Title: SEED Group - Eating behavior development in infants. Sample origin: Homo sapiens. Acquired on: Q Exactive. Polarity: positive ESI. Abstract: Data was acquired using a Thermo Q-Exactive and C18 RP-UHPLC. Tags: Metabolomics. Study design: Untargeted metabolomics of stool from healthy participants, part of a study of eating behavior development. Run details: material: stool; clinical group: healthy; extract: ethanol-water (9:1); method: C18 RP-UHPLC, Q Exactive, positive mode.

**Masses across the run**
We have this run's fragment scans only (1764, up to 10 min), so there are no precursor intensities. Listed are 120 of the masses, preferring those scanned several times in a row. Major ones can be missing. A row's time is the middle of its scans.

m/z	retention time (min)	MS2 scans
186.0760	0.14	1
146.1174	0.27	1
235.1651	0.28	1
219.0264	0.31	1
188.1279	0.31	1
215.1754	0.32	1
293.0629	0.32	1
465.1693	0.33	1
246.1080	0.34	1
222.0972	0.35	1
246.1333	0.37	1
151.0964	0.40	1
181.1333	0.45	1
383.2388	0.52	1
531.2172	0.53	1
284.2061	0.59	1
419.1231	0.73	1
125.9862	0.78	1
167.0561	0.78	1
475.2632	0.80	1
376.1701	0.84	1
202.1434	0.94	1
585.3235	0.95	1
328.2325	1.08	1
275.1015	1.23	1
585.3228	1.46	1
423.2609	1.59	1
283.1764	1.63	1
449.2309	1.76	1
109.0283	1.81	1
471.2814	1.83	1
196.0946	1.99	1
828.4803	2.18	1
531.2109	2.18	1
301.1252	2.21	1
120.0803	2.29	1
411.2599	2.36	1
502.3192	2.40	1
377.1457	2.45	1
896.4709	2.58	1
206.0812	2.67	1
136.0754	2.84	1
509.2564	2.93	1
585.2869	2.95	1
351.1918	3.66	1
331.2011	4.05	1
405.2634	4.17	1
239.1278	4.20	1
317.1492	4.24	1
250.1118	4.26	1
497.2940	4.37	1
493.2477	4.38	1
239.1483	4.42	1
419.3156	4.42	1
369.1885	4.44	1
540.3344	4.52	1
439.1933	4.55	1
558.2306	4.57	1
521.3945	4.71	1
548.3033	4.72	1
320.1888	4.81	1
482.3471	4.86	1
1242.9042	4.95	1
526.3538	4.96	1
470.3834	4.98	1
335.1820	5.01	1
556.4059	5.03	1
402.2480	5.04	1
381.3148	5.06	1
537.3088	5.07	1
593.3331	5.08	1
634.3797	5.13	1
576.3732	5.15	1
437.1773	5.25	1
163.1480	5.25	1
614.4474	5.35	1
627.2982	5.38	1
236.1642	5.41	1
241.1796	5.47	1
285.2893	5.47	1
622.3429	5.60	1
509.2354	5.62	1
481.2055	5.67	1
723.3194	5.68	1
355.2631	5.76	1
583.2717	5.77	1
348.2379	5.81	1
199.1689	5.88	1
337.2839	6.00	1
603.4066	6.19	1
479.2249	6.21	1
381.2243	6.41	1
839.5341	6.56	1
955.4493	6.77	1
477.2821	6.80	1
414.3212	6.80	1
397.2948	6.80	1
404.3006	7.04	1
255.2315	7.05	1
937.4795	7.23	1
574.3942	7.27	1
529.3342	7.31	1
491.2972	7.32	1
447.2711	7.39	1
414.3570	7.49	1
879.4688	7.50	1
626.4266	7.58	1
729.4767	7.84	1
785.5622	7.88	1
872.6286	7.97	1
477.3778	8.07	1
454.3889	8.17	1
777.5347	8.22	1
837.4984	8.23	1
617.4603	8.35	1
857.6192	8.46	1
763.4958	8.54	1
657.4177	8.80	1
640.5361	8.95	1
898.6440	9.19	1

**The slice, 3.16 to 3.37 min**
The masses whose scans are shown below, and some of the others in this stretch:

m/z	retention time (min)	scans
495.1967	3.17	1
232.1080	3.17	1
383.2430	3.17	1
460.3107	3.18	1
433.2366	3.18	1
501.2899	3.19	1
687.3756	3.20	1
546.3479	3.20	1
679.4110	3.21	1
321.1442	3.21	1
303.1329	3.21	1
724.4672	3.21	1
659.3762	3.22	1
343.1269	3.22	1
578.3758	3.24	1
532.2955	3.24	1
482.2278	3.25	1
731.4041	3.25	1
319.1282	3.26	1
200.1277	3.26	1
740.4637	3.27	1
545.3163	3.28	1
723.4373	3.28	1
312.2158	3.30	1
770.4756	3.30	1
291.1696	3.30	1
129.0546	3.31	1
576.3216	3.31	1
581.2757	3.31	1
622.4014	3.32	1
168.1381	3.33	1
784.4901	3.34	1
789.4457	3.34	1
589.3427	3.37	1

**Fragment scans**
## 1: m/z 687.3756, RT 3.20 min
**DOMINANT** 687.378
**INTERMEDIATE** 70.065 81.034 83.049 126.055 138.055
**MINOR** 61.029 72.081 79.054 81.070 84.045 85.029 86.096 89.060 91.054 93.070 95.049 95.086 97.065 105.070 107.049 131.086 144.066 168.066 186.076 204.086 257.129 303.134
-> Small ions: 168.066 C8H10NO3+, 144.066 C6H10NO3+, 138.055 C7H8NO2+, 131.086 C10H11+, 126.055 C6H8NO2+, 107.049 C7H7O+, 105.070 C8H9+, 97.065 C6H9O+, 95.086 C7H11+, 95.049 C6H7O+, 93.070 C7H9+, 91.054 C7H7+, 89.060 C4H9O2+, 86.096 C5H12N+, 85.029 C4H5O2+, 84.045 C4H6NO+, 83.049 C5H7O+, 81.070 C6H9+, 81.034 C5H5O+, 79.054 C6H7+, 72.081 C4H10N+, 70.065 C4H8N+, 61.029 C2H5O2+. Formula: undetermined. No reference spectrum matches.

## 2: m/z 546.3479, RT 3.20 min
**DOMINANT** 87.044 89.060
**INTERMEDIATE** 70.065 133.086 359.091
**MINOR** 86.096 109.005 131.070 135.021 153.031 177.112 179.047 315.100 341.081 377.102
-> Ion C24H52NO12+, likely [M+NH4]+ of C24H48O12; structure open. (p = 0.87).
Structure candidates, most likely first: C=COCCOCCOCCOCCOCCOCCOCCOCCOCCOCCOCCO as [M+NH4]+ (28%); NCCOCCOCCOCCOCCOCCOCCOCCOCCOCCOCCOCCO as [M+H]+ (19%); CCOCCOCCOCCOCCOCCOCCOCCOCCOCCOCCOC(C)=O as [M+NH4]+ (8%); OCCOCCOCCOCCOCCOCCNCCOCCOCCOCCOCCOCCO as [M+H]+ (4%); something else (41%)
Peak formulas, by exact mass: 87.044 C4H7O2+; 89.060 C4H9O2+; 131.070 C6H11O3+; 177.112 C8H17O4+

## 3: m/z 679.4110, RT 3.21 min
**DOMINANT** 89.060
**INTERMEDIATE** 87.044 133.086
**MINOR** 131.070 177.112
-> [M+H]+ of C30H62O16, probably HO-PEG15-OH, OCCOCCOCCOCCOCCOCCOCCOCCOCCOCCOCCOCCOCCOCCOCCO. (p = 0.86). Class: Organooxygen compounds.
Structure candidates for C30H62O16 [M+H]+, most likely first: HO-PEG15-OH, OCCOCCOCCOCCOCCOCCOCCOCCOCCOCCOCCOCCOCCOCCOCCO (86%); something else (14%)
Peak formulas, by exact mass: 87.044 C4H7O2+; 89.060 C4H9O2+ (*CCOCCO); 131.070 C6H11O3+; 177.112 C8H17O4+ (*CCOCCOCCOCCO)

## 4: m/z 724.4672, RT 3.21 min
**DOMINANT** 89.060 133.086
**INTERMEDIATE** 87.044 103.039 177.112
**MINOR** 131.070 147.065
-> Tentative composition C32H70NO16+. (p = 0.64). Class: Organooxygen compounds.
Peak formulas, by exact mass: 87.044 C4H7O2+; 89.060 C4H9O2+; 103.039 C4H7O3+; 131.070 C6H11O3+; 147.065 C6H11O4+; 177.112 C8H17O4+

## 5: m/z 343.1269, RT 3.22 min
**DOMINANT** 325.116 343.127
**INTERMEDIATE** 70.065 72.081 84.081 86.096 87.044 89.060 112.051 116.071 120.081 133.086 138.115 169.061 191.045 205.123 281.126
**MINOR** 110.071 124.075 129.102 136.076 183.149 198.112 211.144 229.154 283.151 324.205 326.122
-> Tentative composition C16H20N2NaO5+. (p = 0.58).
Structure candidates for C16H20N2O5 [M+Na]+, most likely first: Cc1ncc(Cc2nc(C)c(O)c(CO)c2CO)c(CO)c1O (6%); Cc1ncc(CO)c(Cc2nc(C)c(O)c(CO)c2CO)c1O (6%); something else (88%)
Peak formulas, by exact mass: 70.065 C4H8N+; 72.081 C4H10N+; 84.081 C5H10N+; 86.096 C5H12N+; 87.044 C4H7O2+; 89.060 C4H9O2+; 116.071 C5H10NO2+; 120.081 C8H10N+; 124.075 C7H10NO+; 129.102 C6H13N2O+; 136.076 C8H10NO+; 169.061 C7H9N2O3+ loss of C9H11NaO2; 191.045 C9H7N2O3+ loss of C7H13NaO2; 198.112 C10H16NO3+ loss of C6H4NNaO2; 205.123 C13H17O2+ loss of C3H3N2NaO3; 281.126 C15H18N2NaO2+ loss of CH2O3; 325.116 C16H18N2NaO4+ loss of H2O; 343.127 C16H20N2NaO5+ (precursor)

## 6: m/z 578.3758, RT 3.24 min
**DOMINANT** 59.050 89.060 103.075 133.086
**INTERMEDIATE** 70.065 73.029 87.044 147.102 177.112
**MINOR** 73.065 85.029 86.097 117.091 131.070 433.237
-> [M+NH4]+ of C25H52O13, probably COCCOCCOCCOCCOCCOCCOCCOCCOCCOCCOCCOCCO. (p = 0.71). Class: Organooxygen compounds.
Structure candidates for C25H52O13 [M+NH4]+, most likely first: COCCOCCOCCOCCOCCOCCOCCOCCOCCOCCOCCOCCO (71%); something else (29%)
Peak formulas, by exact mass: 59.050 C3H7O+; 73.029 C3H5O2+; 73.065 C4H9O+; 85.029 C4H5O2+; 87.044 C4H7O2+; 89.060 C4H9O2+; 103.075 C5H11O2+ (*CCOCCOC); 117.091 C6H13O2+; 131.070 C6H11O3+; 147.102 C7H15O3+ (*CCOCCOCCOC); 177.112 C8H17O4+

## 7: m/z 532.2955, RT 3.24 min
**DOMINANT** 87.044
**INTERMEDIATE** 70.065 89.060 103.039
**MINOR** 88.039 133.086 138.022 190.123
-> Ion C22H46NO13+, likely [M+NH4]+ of C22H42O13; structure open. (p = 0.88). Class: Carboxylic acids and derivatives.
Structure candidates for C22H42O13 [M+NH4]+, most likely first: CC(=O)OCCOCCOCCOCCOCCOCCOCCOCCOCCOCC(=O)O (49%); O=CCOCCOCCOCCOCCOCCOCCOCCOCCOCCOCC(=O)O (13%); COC(=O)CCOCCOCCOCCOCCOCCOCCOCCOCCOCC(=O)O (5%); something else (33%)
Peak formulas, by exact mass: 87.044 C4H7O2+; 89.060 C4H9O2+; 103.039 C4H7O3+; 190.123 C12H16NO+

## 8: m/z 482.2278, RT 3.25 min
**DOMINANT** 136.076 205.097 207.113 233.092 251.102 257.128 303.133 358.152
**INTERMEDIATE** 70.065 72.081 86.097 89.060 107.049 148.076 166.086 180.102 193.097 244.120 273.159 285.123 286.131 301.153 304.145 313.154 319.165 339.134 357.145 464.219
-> Neutral losses: H2O to 464.219. Candidate ion formulas, none certain: C26H32N3O6+, score 0.72. The first would be C26H31N3O6 as [M+H]+. If C26H32N3O6+: peaks explained: 464.219 C26H30N3O5+, 357.145 C19H21N2O5+, 339.134 C19H19N2O4+, 319.165 C17H23N2O4+, 313.154 C18H21N2O3+, 304.145 C19H18N3O+, 303.133 C16H19N2O4+, 285.123 C16H17N2O3+, 273.159 C16H21N2O2+, 257.128 C15H17N2O2+, 251.102 C12H15N2O4+, 233.092 C12H13N2O3+, 207.113 C11H15N2O2+, 205.097 C11H13N2O2+, 193.097 C10H13N2O2+, 180.102 C10H14NO2+, 166.086 C9H12NO2+, 148.076 C9H10NO+, 136.076 C8H10NO+, 107.049 C7H7O+, 86.097 C5H12N+, 72.081 C4H10N+, 70.065 C4H8N+. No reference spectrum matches.

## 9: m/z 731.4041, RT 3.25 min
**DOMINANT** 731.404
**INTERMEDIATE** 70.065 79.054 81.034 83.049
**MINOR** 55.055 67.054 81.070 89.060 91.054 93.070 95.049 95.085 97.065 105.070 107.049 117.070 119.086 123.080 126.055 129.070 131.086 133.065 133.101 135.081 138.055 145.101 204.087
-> Small ions: 145.101 C11H13+, 138.055 C7H8NO2+, 135.081 C9H11O+, 131.086 C10H11+, 129.070 C10H9+, 126.055 C6H8NO2+, 123.080 C8H11O+, 119.086 C9H11+, 117.070 C9H9+, 107.049 C7H7O+, 105.070 C8H9+, 97.065 C6H9O+, 95.085 C7H11+, 95.049 C6H7O+, 93.070 C7H9+, 91.054 C7H7+, 89.060 C4H9O2+, 83.049 C5H7O+, 81.070 C6H9+, 81.034 C5H5O+, 79.054 C6H7+, 70.065 C4H8N+, 67.054 C5H7+, 55.055 C4H7+. Formula: undetermined. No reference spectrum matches.

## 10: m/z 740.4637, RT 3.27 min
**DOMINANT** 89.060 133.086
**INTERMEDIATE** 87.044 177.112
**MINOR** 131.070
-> [M+NH4]+ of C32H66O17, probably HO-PEG16-OH, OCCOCCOCCOCCOCCOCCOCCOCCOCCOCCOCCOCCOCCOCCOCCOCCO. (p = 0.84). Class: Organooxygen compounds.
Structure candidates for C32H66O17 [M+NH4]+, most likely first: HO-PEG16-OH, OCCOCCOCCOCCOCCOCCOCCOCCOCCOCCOCCOCCOCCOCCOCCOCCO (84%); something else (16%)
Peak formulas, by exact mass: 87.044 C4H7O2+; 89.060 C4H9O2+ (*CCOCCO); 131.070 C6H11O3+; 177.112 C8H17O4+ (*CCOCCOCCOCCO)

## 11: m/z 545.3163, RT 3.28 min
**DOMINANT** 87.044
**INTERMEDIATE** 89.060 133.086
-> Tentative composition C24H49O13+. (p = 0.83).
Peak formulas, by exact mass: 87.044 C4H7O2+; 89.060 C4H9O2+

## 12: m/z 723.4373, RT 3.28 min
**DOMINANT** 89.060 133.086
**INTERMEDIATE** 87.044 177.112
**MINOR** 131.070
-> Appears at about the same time as scan 10, and together they fit one molecule, C32H66O17, as [M+NH4]+ there and [M+H]+ here. C32H66O17, seen as [M+H]+; assigned to HO-PEG16-OH, OCCOCCOCCOCCOCCOCCOCCOCCOCCOCCOCCOCCOCCOCCOCCOCCO. (p = 0.95). Class: Organooxygen compounds.
Structure candidates for C32H66O17 [M+H]+, most likely first: HO-PEG16-OH, OCCOCCOCCOCCOCCOCCOCCOCCOCCOCCOCCOCCOCCOCCOCCOCCO (95%); something else (5%)
Peak formulas, by exact mass: 87.044 C4H7O2+; 89.060 C4H9O2+ (*CCOCCO); 131.070 C6H11O3+; 177.112 C8H17O4+ (*CCOCCOCCOCCO)

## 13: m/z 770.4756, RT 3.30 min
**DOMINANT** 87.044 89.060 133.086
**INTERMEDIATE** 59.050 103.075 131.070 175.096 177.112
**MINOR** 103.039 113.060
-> Tentative composition C33H72NO18+. (p = 0.62).
Peak formulas, by exact mass: 59.050 C3H7O+; 87.044 C4H7O2+; 89.060 C4H9O2+; 103.039 C4H7O3+; 103.075 C5H11O2+; 113.060 C6H9O2+; 131.070 C6H11O3+; 175.096 C8H15O4+; 177.112 C8H17O4+

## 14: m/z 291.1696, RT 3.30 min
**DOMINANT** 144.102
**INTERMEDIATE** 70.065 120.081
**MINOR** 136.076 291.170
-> Ion C16H23N2O3+, likely [M+H]+ of C16H22N2O3; structure open. (p = 0.71).
Structure candidates for C16H24N2O4 [M+H-H2O]+, most likely first: Bestatin, CC(C)CC(NC(=O)C(O)C(N)Cc1ccccc1)C(=O)O (11%); something else (89%)
Peak formulas, by exact mass: 70.065 C4H8N+; 120.081 C8H10N+ loss of C8H13NO3; 136.076 C8H10NO+ loss of C8H13NO2; 144.102 C7H14NO2+ loss of C9H9NO; 291.170 C16H23N2O3+ (precursor)

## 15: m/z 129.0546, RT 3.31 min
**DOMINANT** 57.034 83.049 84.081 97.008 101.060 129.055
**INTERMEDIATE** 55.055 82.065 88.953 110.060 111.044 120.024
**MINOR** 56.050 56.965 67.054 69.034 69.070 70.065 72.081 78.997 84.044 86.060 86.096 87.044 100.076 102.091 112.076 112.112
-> Neutral losses: H2O to 111.044, CO to 101.060, CH2O2 to 83.049, C2H2O3 to 55.055. Small ions: 111.044 C6H7O2+, 101.060 C5H9O2+, 87.044 C4H7O2+, 84.044 C4H6NO+, 83.049 C5H7O+, 69.070 C5H9+, 69.034 C4H5O+, 67.054 C5H7+, 57.034 C3H5O+, 56.050 C3H6N+, 55.055 C4H7+. Formula: undetermined. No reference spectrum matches.

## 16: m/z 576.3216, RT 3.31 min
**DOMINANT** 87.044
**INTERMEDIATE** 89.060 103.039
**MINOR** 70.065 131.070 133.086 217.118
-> Tentatively CC(=O)OCCOCCOCCOCCOCCOCCOCCOCCOCCOCCOCC(=O)O (C24H46O14, [M+NH4]+). (p = 0.51). Class: Carboxylic acids and derivatives.
Structure candidates for C24H46O14 [M+NH4]+, most likely first: CC(=O)OCCOCCOCCOCCOCCOCCOCCOCCOCCOCCOCC(=O)O (51%); O=CCOCCOCCOCCOCCOCCOCCOCCOCCOCCOCCOCC(=O)O (6%); something else (43%)
Peak formulas, by exact mass: 87.044 C4H7O2+; 89.060 C4H9O2+; 103.039 C4H7O3+; 131.070 C6H11O3+

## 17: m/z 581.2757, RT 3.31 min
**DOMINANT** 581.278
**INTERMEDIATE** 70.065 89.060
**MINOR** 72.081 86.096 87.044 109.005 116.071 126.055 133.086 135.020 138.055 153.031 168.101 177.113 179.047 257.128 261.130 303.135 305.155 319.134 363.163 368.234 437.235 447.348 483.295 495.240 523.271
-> Appears at about the same time as scan 16, and together they fit one molecule, C24H46O14, as [M+NH4]+ there and [M+Na]+ here. From this scan alone: Small ions: 138.055 C7H8NO2+, 126.055 C6H8NO2+, 116.071 C5H10NO2+, 89.060 C4H9O2+, 87.044 C4H7O2+, 86.096 C5H12N+, 72.081 C4H10N+, 70.065 C4H8N+. Formula: undetermined. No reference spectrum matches.

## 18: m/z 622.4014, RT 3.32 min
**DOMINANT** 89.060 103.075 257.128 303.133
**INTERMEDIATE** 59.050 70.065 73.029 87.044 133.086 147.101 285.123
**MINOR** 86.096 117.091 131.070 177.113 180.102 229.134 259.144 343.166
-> Tentative composition C27H60NO14+. Another ion of the same compound would help confirm this. (p = 0.71).
Peak formulas, by exact mass: 59.050 C3H7O+; 73.029 C3H5O2+; 87.044 C4H7O2+; 89.060 C4H9O2+; 103.075 C5H11O2+; 117.091 C6H13O2+; 131.070 C6H11O3+; 147.101 C7H15O3+; 177.113 C8H17O4+; 180.102 C10H14NO2+

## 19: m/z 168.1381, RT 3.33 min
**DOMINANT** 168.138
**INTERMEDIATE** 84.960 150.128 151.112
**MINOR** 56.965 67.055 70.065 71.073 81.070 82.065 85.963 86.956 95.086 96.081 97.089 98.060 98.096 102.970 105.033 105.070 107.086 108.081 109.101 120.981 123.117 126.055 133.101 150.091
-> Ion formula C10H18NO+; adduct and structure open. (p = 0.99).
Structure candidates, most likely first: Atagabalin, CC1CC(CN)(CC(=O)O)CC1C as [M+H-H2O]+ (25%); Buccoxime, CC12CCCC(C)(CC1)C2=NO as [M+H]+ (8%); something else (67%)
Peak formulas, by exact mass: 67.055 C5H7+ loss of C5H11NO; 70.065 C4H8N+ loss of C6H10O; 81.070 C6H9+ loss of C4H9NO; 82.065 C5H8N+ loss of C5H10O; 95.086 C7H11+ loss of C3H7NO; 96.081 C6H10N+ loss of C4H8O; 98.060 C5H8NO+ loss of C5H10; 98.096 C6H12N+ loss of C4H6O; 105.070 C8H9+; 107.086 C8H11+ loss of C2H7NO; 108.081 C7H10N+ loss of C3H8O; 109.101 C8H13+ loss of C2H5NO; 123.117 C9H15+ loss of CH3NO; 150.128 C10H16N+ loss of H2O; 151.112 C10H15O+ loss of NH3; 168.138 C10H18NO+ (precursor)

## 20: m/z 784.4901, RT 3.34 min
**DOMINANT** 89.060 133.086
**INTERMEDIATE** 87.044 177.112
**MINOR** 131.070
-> [M+NH4]+ of C34H70O18, probably HO-PEG17-OH, OCCOCCOCCOCCOCCOCCOCCOCCOCCOCCOCCOCCOCCOCCOCCOCCOCCO. (p = 0.87). Class: Organooxygen compounds.
Structure candidates for C34H70O18 [M+NH4]+, most likely first: HO-PEG17-OH, OCCOCCOCCOCCOCCOCCOCCOCCOCCOCCOCCOCCOCCOCCOCCOCCOCCO (87%); something else (13%)
Peak formulas, by exact mass: 87.044 C4H7O2+; 89.060 C4H9O2+ (*CCOCCO); 131.070 C6H11O3+; 177.112 C8H17O4+ (*CCOCCOCCOCCO)

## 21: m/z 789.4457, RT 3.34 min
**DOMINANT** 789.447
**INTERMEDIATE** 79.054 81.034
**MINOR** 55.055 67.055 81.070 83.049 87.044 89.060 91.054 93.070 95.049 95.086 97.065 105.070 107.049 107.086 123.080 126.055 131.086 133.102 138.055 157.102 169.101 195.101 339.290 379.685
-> Elutes with scan 20, and together they fit one molecule, C34H70O18, as [M+NH4]+ there and [M+Na]+ here. [M+Na]+ of C34H70O18, probably HO-PEG17-OH, OCCOCCOCCOCCOCCOCCOCCOCCOCCOCCOCCOCCOCCOCCOCCOCCOCCO. Another ion of the same compound would help confirm this. (p = 0.70).
Peak formulas, by exact mass: 55.055 C4H7+; 67.055 C5H7+; 79.054 C6H7+; 81.034 C5H5O+; 81.070 C6H9+; 83.049 C5H7O+; 87.044 C4H7O2+; 89.060 C4H9O2+ (*CCOCCO); 91.054 C7H7+; 93.070 C7H9+; 95.049 C6H7O+; 95.086 C7H11+; 97.065 C6H9O+; 105.070 C8H9+; 107.049 C7H7O+; 107.086 C8H11+; 123.080 C8H11O+; 131.086 C10H11+; 157.102 C12H13+; 169.101 C13H13+; 195.101 C11H15O3+; 339.290 C21H39O3+; 789.447 C34H70NaO18+ (precursor)

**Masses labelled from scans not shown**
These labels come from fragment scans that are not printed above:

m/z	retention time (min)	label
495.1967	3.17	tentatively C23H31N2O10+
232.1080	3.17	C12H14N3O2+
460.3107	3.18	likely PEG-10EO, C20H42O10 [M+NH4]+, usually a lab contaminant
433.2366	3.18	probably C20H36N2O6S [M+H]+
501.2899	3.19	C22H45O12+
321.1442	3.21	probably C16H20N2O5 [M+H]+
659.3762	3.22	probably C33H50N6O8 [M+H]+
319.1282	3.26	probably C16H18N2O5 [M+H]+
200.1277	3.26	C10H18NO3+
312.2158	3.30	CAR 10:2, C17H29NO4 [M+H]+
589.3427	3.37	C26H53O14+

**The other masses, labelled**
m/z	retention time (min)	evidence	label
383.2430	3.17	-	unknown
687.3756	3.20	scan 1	unknown
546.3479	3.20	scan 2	probably C24H48O12 [M+NH4]+
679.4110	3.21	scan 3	likely HO-PEG15-OH, C30H62O16 [M+H]+, usually a lab contaminant
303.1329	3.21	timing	probably [M+H-H2O]+ of the molecule that gives 321.1442 (C16H20N2O5)
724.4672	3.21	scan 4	tentatively C32H70NO16+, in a PEG-type series, so probably a contaminant
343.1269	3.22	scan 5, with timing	probably [M+Na]+ of the molecule that gives 321.1442 (C16H20N2O5)
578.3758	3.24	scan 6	likely COCCOCCOCCOCCOCCOCCOCCOCCOCCOCCOCCOCCO, C25H52O13 [M+NH4]+, usually a lab contaminant
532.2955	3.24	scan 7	probably C22H42O13 [M+NH4]+
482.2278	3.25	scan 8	unknown
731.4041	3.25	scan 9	unknown
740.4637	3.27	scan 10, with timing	probably [M+NH4]+ of the molecule that gives 723.4373 (HO-PEG16-OH), usually a lab contaminant
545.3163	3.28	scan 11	tentatively C24H49O13+
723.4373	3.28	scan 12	HO-PEG16-OH, C32H66O17 [M+H]+, usually a lab contaminant
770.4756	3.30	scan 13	tentatively C33H72NO18+
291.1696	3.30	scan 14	probably C16H22N2O3 [M+H]+
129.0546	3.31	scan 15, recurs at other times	unknown (perhaps background, or a peak's tail)
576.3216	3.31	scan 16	tentatively CC(=O)OCCOCCOCCOCCOCCOCCOCCOCCOCCOCCOCC(=O)O, C24H46O14 [M+NH4]+, usually a lab contaminant
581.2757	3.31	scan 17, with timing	probably [M+Na]+ of the molecule that gives 576.3216 (tentatively CC(=O)OCCOCCOCCOCCOCCOCCOCCOCCOCCOCCOCC(=O)O), usually a lab contaminant
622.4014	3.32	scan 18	tentatively C27H60NO14+
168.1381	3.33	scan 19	C10H18NO+
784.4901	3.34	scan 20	likely HO-PEG17-OH, C34H70O18 [M+NH4]+, usually a lab contaminant
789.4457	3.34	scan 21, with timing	probably [M+Na]+ of the molecule that gives 784.4901 (likely HO-PEG17-OH), usually a lab contaminant

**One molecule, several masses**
- At 3.21 min, 3 masses probably come from one molecule, C16H20N2O5: 321.1442 [M+H]+, 343.1269 [M+Na]+ and 303.1329 [M+H-H2O]+.
- At 3.28 min, 2 masses probably come from one molecule, HO-PEG16-OH (C32H66O17), usually a lab contaminant: 723.4373 [M+H]+ and 740.4637 [M+NH4]+.
- At 3.31 min, 2 masses probably come from one molecule, tentatively CC(=O)OCCOCCOCCOCCOCCOCCOCCOCCOCCOCCOCC(=O)O (C24H46O14), usually a lab contaminant: 576.3216 [M+NH4]+ and 581.2757 [M+Na]+.
- At 3.34 min, 2 masses probably come from one molecule, likely HO-PEG17-OH (C34H70O18), usually a lab contaminant: 784.4901 [M+NH4]+ and 789.4457 [M+Na]+.